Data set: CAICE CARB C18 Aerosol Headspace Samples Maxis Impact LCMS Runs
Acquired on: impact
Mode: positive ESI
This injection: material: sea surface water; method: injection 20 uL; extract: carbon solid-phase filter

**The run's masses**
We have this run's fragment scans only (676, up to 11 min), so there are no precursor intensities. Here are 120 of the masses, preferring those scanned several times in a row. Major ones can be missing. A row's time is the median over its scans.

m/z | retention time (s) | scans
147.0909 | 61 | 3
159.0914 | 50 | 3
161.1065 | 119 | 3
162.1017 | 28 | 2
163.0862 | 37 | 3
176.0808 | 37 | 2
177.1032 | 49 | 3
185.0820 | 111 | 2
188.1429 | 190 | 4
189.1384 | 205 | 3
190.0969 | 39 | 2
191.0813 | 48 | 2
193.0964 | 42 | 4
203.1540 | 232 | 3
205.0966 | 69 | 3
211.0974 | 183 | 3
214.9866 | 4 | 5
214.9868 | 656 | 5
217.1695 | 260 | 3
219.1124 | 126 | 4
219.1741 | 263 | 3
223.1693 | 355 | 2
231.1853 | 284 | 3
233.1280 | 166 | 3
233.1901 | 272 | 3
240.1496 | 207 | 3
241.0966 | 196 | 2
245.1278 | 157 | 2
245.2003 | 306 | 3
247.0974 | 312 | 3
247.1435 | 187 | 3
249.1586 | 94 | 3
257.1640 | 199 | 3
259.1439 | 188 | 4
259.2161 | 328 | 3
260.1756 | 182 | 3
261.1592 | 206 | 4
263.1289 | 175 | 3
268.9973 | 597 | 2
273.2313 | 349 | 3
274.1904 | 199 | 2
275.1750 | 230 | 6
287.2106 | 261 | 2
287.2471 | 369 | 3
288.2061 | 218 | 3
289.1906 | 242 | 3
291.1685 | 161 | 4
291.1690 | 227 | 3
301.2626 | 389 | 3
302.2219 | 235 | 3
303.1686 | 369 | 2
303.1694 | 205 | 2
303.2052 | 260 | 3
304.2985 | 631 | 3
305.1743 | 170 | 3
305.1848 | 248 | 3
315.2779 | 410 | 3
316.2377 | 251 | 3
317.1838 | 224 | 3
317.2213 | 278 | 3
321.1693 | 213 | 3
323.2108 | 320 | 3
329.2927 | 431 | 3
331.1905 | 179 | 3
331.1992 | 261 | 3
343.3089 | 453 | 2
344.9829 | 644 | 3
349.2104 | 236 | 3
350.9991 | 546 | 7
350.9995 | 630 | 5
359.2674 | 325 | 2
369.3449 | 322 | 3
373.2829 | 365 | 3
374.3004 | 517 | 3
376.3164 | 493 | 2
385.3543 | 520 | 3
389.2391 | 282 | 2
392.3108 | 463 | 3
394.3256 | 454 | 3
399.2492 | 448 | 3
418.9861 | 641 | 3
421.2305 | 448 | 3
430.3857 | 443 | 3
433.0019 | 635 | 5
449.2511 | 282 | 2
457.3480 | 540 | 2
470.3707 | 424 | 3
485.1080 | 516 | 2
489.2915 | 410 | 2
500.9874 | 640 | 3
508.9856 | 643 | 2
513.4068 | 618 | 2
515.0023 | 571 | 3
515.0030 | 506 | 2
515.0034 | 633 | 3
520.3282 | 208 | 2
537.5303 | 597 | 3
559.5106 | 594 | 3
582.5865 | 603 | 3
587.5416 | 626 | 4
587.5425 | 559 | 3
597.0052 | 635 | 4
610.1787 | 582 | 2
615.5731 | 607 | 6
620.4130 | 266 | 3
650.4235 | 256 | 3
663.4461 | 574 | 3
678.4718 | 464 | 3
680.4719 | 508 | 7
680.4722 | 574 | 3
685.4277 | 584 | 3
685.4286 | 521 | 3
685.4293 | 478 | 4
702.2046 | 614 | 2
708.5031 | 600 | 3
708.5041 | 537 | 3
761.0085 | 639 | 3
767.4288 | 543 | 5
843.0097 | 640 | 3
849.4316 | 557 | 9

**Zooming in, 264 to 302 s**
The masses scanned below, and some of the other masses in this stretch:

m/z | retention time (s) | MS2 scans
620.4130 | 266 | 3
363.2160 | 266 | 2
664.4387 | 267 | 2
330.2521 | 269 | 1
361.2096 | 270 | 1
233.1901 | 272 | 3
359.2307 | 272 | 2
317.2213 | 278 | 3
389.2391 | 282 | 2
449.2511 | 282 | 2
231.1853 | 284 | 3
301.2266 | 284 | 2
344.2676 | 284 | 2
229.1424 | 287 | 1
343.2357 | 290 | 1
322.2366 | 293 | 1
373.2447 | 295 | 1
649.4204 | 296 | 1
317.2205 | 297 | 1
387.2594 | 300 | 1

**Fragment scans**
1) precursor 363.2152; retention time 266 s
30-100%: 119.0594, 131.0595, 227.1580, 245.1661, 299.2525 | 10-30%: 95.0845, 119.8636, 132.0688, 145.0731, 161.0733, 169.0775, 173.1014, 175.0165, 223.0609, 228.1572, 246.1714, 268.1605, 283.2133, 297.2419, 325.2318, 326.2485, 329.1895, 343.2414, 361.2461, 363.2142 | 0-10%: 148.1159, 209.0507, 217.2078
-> Best ion formula, uncertain: C22H27N4O+. A better scan would help confirm this.

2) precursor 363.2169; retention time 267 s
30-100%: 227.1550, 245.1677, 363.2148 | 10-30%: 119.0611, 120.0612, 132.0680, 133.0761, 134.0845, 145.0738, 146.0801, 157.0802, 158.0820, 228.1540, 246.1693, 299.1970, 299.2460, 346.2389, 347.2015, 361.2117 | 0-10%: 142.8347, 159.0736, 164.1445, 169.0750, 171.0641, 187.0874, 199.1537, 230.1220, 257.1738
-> Ion C22H27N4O+, likely [M+H]+ of C22H26N4O; structure open. A better scan would help confirm this. Estimated probability 0.83.
Annotated peaks:
- 257.1738 C15H21N4+
- 245.1677 C15H21N2O+
- 227.1550 C15H19N2+
- 199.1537 C9H19N4O+
- 187.0874 C11H11N2O+
- 169.0750 C11H9N2+
- 164.1445 C11H18N+
- 133.0761 C8H9N2+
- 119.0611 C7H7N2+

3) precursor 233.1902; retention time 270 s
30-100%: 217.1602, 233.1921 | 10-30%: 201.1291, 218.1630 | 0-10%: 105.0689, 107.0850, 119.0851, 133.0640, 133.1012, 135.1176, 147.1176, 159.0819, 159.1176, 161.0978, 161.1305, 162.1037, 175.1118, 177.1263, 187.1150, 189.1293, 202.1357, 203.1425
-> Ion C16H25O+, likely [M+H]+ of C16H24O; structure open. Estimated probability 0.79.
Annotated peaks:
- 233.1921 C16H25O+ (precursor)
- 217.1602 C15H21O+ (loss of CH4)
- 203.1425 C14H19O+ (loss of C2H6)
- 175.1118 C12H15O+ (loss of C4H10)
- 161.0978 C11H13O+ (loss of C5H12)
- 159.1176 C12H15+ (loss of C4H10O)
- 133.1012 C10H13+
- 133.0640 C9H9O+
- 119.0851 C9H11+
Candidates for C16H24O [M+H]+, with the chance of each:
- 1-(3,5-ditert-butylphenyl)ethanone, CC(=O)c1cc(C(C)(C)C)cc(C(C)(C)C)c1: 0.10
- none of these: 0.90

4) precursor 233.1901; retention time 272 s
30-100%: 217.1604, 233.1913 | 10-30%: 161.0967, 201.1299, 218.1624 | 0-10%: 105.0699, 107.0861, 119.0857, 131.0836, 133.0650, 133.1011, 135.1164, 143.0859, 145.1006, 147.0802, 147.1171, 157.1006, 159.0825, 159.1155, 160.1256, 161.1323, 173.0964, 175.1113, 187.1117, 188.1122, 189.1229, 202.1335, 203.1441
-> Ion C16H25O+, likely [M+H]+ of C16H24O; structure open. Estimated probability 0.78.
Annotated peaks:
- 233.1913 C16H25O+ (precursor)
- 217.1604 C15H21O+ (loss of CH4)
- 203.1441 C14H19O+ (loss of C2H6)
- 175.1113 C12H15O+ (loss of C4H10)
- 161.0967 C11H13O+ (loss of C5H12)
- 135.1164 C10H15+ (loss of C6H10O)
- 133.1011 C10H13+
- 133.0650 C9H9O+
- 119.0857 C9H11+
- 105.0699 C8H9+
Candidates for C16H24O [M+H]+, with the chance of each:
- 1-(3,5-ditert-butylphenyl)ethanone, CC(=O)c1cc(C(C)(C)C)cc(C(C)(C)C)c1: 0.10
- none of these: 0.90

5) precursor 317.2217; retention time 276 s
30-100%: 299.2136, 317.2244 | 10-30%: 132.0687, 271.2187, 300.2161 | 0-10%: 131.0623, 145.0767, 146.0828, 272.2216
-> Ion C19H29N2O2+, likely [M+H]+ of C19H28N2O2; structure open. Estimated probability 0.99.
Annotated peaks:
- 317.2244 C19H29N2O2+ (precursor)
- 299.2136 C19H27N2O+ (loss of H2O)
- 271.2187 C18H27N2+ (loss of CH2O2)
- 145.0767 C9H9N2+
Candidates for C19H28N2O2 [M+H]+, with the chance of each:
- O=C(O)CCCCCCCCCCCc1nc2ccccc2[nH]1 (in silico): 0.22
- none of these: 0.78

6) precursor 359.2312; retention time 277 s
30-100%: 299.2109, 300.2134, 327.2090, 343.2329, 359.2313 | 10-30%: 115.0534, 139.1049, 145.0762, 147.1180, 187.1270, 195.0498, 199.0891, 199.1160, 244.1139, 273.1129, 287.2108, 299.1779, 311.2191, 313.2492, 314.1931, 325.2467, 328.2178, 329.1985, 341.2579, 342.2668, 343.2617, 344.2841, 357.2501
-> Precursor loses CH4O to 327.2090, H2S to 325.2467, C2H4O2 to 299.2109.

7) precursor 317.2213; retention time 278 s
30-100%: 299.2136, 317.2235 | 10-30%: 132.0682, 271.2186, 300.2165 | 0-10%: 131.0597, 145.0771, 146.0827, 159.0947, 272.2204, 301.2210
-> Ion C19H29N2O2+, likely [M+H]+ of C19H28N2O2; structure open. Estimated probability 0.99.
Annotated peaks:
- 317.2235 C19H29N2O2+ (precursor)
- 299.2136 C19H27N2O+ (loss of H2O)
- 271.2186 C18H27N2+ (loss of CH2O2)
- 145.0771 C9H9N2+
Candidates for C19H28N2O2 [M+H]+, with the chance of each:
- O=C(O)CCCCCCCCCCCc1nc2ccccc2[nH]1 (in silico): 0.22
- none of these: 0.78

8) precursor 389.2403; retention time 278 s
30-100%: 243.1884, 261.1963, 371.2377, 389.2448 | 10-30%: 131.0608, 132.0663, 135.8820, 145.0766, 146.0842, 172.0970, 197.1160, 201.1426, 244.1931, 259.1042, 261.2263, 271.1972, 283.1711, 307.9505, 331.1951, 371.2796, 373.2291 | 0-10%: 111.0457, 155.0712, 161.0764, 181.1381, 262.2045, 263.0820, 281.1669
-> Low-mass fragments fit 111.0457 C6H7O2+.

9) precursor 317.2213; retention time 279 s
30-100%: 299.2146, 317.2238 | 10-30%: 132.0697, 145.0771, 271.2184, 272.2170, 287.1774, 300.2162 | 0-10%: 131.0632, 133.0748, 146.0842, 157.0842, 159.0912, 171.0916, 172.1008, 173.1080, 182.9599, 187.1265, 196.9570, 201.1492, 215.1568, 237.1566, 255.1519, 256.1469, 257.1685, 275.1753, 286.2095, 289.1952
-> Ion C19H29N2O2+, likely [M+H]+ of C19H28N2O2; structure open. Estimated probability 0.95.
Annotated peaks:
- 317.2238 C19H29N2O2+ (precursor)
- 299.2146 C19H27N2O+ (loss of H2O)
- 287.1774 C17H23N2O2+ (loss of C2H6)
- 271.2184 C18H27N2+ (loss of CH2O2)
- 255.1519 C16H19N2O+
- 159.0912 C10H11N2+
- 145.0771 C9H9N2+
Candidates for C19H28N2O2 [M+H]+, with the chance of each:
- O=C(O)CCCCCCCCCCCc1nc2ccccc2[nH]1 (in silico): 0.22
- none of these: 0.78

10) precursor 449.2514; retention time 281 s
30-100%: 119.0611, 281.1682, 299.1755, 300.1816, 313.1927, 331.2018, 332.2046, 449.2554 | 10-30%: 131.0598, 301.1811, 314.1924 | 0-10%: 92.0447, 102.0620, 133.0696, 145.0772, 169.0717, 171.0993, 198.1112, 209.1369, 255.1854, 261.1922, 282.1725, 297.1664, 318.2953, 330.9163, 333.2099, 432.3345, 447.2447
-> Candidate ion formulas, none certain: C26H33N4O3+, score 0.17.

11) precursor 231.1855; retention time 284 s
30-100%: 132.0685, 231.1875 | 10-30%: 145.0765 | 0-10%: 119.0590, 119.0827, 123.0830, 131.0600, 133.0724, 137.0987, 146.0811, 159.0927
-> [M+H]+ of C15H22N2; best candidate, uncertain: 2-octyl-1H-benzimidazole, CCCCCCCCc1nc2ccccc2[nH]1. Estimated probability 0.68.
Annotated peaks:
- 231.1875 C15H23N2+ (precursor)
- 159.0927 C10H11N2+ (loss of C5H12)
- 145.0765 C9H9N2+ (loss of C6H14)
- 131.0600 C8H7N2+
- 119.0590 C7H7N2+
Candidates for C15H22N2 [M+H]+, with the chance of each:
- 2-octyl-1H-benzimidazole, CCCCCCCCc1nc2ccccc2[nH]1: 0.68
- none of these: 0.32

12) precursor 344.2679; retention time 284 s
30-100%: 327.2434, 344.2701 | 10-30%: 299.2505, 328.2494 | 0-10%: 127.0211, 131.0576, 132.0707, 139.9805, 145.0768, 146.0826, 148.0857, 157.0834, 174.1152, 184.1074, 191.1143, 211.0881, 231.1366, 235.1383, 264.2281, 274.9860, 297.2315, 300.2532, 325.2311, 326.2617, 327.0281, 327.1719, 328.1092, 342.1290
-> Formula C21H33N3O ([M+H]+), rings plus double bonds: 7. No structure assigned.
Annotated peaks:
- 344.2701 C21H34N3O+ (precursor)
- 327.2434 C21H31N2O+ (loss of NH3)
- 299.2505 C20H31N2+ (loss of CH3NO)
- 145.0768 C9H9N2+

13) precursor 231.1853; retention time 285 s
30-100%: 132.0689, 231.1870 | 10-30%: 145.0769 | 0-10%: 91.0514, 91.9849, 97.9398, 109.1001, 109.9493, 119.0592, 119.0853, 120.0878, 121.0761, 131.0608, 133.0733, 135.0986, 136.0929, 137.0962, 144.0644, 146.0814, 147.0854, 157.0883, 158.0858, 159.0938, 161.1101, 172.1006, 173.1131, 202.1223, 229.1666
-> [M+H]+ of C15H22N2; best candidate, uncertain: 2-octyl-1H-benzimidazole, CCCCCCCCc1nc2ccccc2[nH]1. Estimated probability 0.65. Class: Benzimidazoles.
Annotated peaks:
- 231.1870 C15H23N2+ (precursor)
- 145.0769 C9H9N2+ (loss of C6H14)
- 131.0608 C8H7N2+
- 119.0853 C9H11+
- 119.0592 C7H7N2+
Candidates for C15H22N2 [M+H]+, with the chance of each:
- 2-octyl-1H-benzimidazole, CCCCCCCCc1nc2ccccc2[nH]1: 0.65
- none of these: 0.35

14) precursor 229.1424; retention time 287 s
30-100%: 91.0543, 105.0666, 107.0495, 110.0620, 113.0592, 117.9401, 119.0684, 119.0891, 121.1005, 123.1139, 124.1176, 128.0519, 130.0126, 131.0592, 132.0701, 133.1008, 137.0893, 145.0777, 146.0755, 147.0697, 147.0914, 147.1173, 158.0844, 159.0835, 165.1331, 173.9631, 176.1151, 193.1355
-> Low-mass fragments fit 119.0684 C5H11O3+.

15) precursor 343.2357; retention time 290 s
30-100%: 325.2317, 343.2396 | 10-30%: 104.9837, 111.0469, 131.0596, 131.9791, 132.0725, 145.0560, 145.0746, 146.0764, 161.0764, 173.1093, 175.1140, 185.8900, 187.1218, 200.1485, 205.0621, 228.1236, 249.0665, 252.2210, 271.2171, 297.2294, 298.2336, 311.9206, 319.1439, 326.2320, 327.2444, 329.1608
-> Candidate ion formulas, none certain: C18H35N2O2S+, score 0.18. Precursor loses CH2O2 to 297.2294.

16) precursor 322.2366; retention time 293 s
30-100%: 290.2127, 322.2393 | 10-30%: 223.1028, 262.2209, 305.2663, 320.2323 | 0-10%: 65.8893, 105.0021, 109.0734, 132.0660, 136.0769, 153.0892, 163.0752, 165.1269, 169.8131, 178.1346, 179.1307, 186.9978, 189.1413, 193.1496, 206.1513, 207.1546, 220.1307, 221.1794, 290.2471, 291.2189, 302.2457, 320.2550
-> Best ion formula, uncertain: C19H32NO3+.

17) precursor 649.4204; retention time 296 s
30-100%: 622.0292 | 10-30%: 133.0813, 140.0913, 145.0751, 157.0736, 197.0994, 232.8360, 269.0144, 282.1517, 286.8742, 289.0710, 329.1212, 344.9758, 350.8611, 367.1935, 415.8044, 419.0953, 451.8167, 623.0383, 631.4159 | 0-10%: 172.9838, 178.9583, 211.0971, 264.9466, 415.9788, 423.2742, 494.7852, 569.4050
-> Precursor loses H2O to 631.4159. Low-mass fragments fit 140.0913 C5H10N5+.

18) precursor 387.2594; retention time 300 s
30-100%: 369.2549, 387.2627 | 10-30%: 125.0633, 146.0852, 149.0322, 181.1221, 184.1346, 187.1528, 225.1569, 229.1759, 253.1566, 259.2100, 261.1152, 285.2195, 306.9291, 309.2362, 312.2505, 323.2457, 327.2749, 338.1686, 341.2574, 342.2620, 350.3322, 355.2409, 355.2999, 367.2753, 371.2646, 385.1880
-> Precursor loses CH2O2 to 341.2574, CH2O2 + H2O to 323.2457.

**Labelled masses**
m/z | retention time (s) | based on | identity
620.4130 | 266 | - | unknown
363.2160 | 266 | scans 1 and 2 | probably C22H26N4O [M+H]+
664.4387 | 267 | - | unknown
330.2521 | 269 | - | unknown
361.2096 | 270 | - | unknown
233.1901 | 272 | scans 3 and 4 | probably C16H24O [M+H]+
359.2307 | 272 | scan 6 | unknown
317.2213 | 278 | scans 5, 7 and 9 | probably C19H28N2O2 [M+H]+
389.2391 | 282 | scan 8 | unknown
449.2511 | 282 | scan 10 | unknown
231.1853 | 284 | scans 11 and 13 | tentatively 2-octyl-1H-benzimidazole, C15H22N2 [M+H]+
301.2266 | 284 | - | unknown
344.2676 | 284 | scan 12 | probably C21H33N3O [M+H]+
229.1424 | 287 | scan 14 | unknown
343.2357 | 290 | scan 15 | unknown
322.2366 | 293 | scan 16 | tentatively C19H32NO3+
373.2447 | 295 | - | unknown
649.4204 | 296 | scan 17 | unknown
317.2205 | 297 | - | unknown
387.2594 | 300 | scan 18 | unknown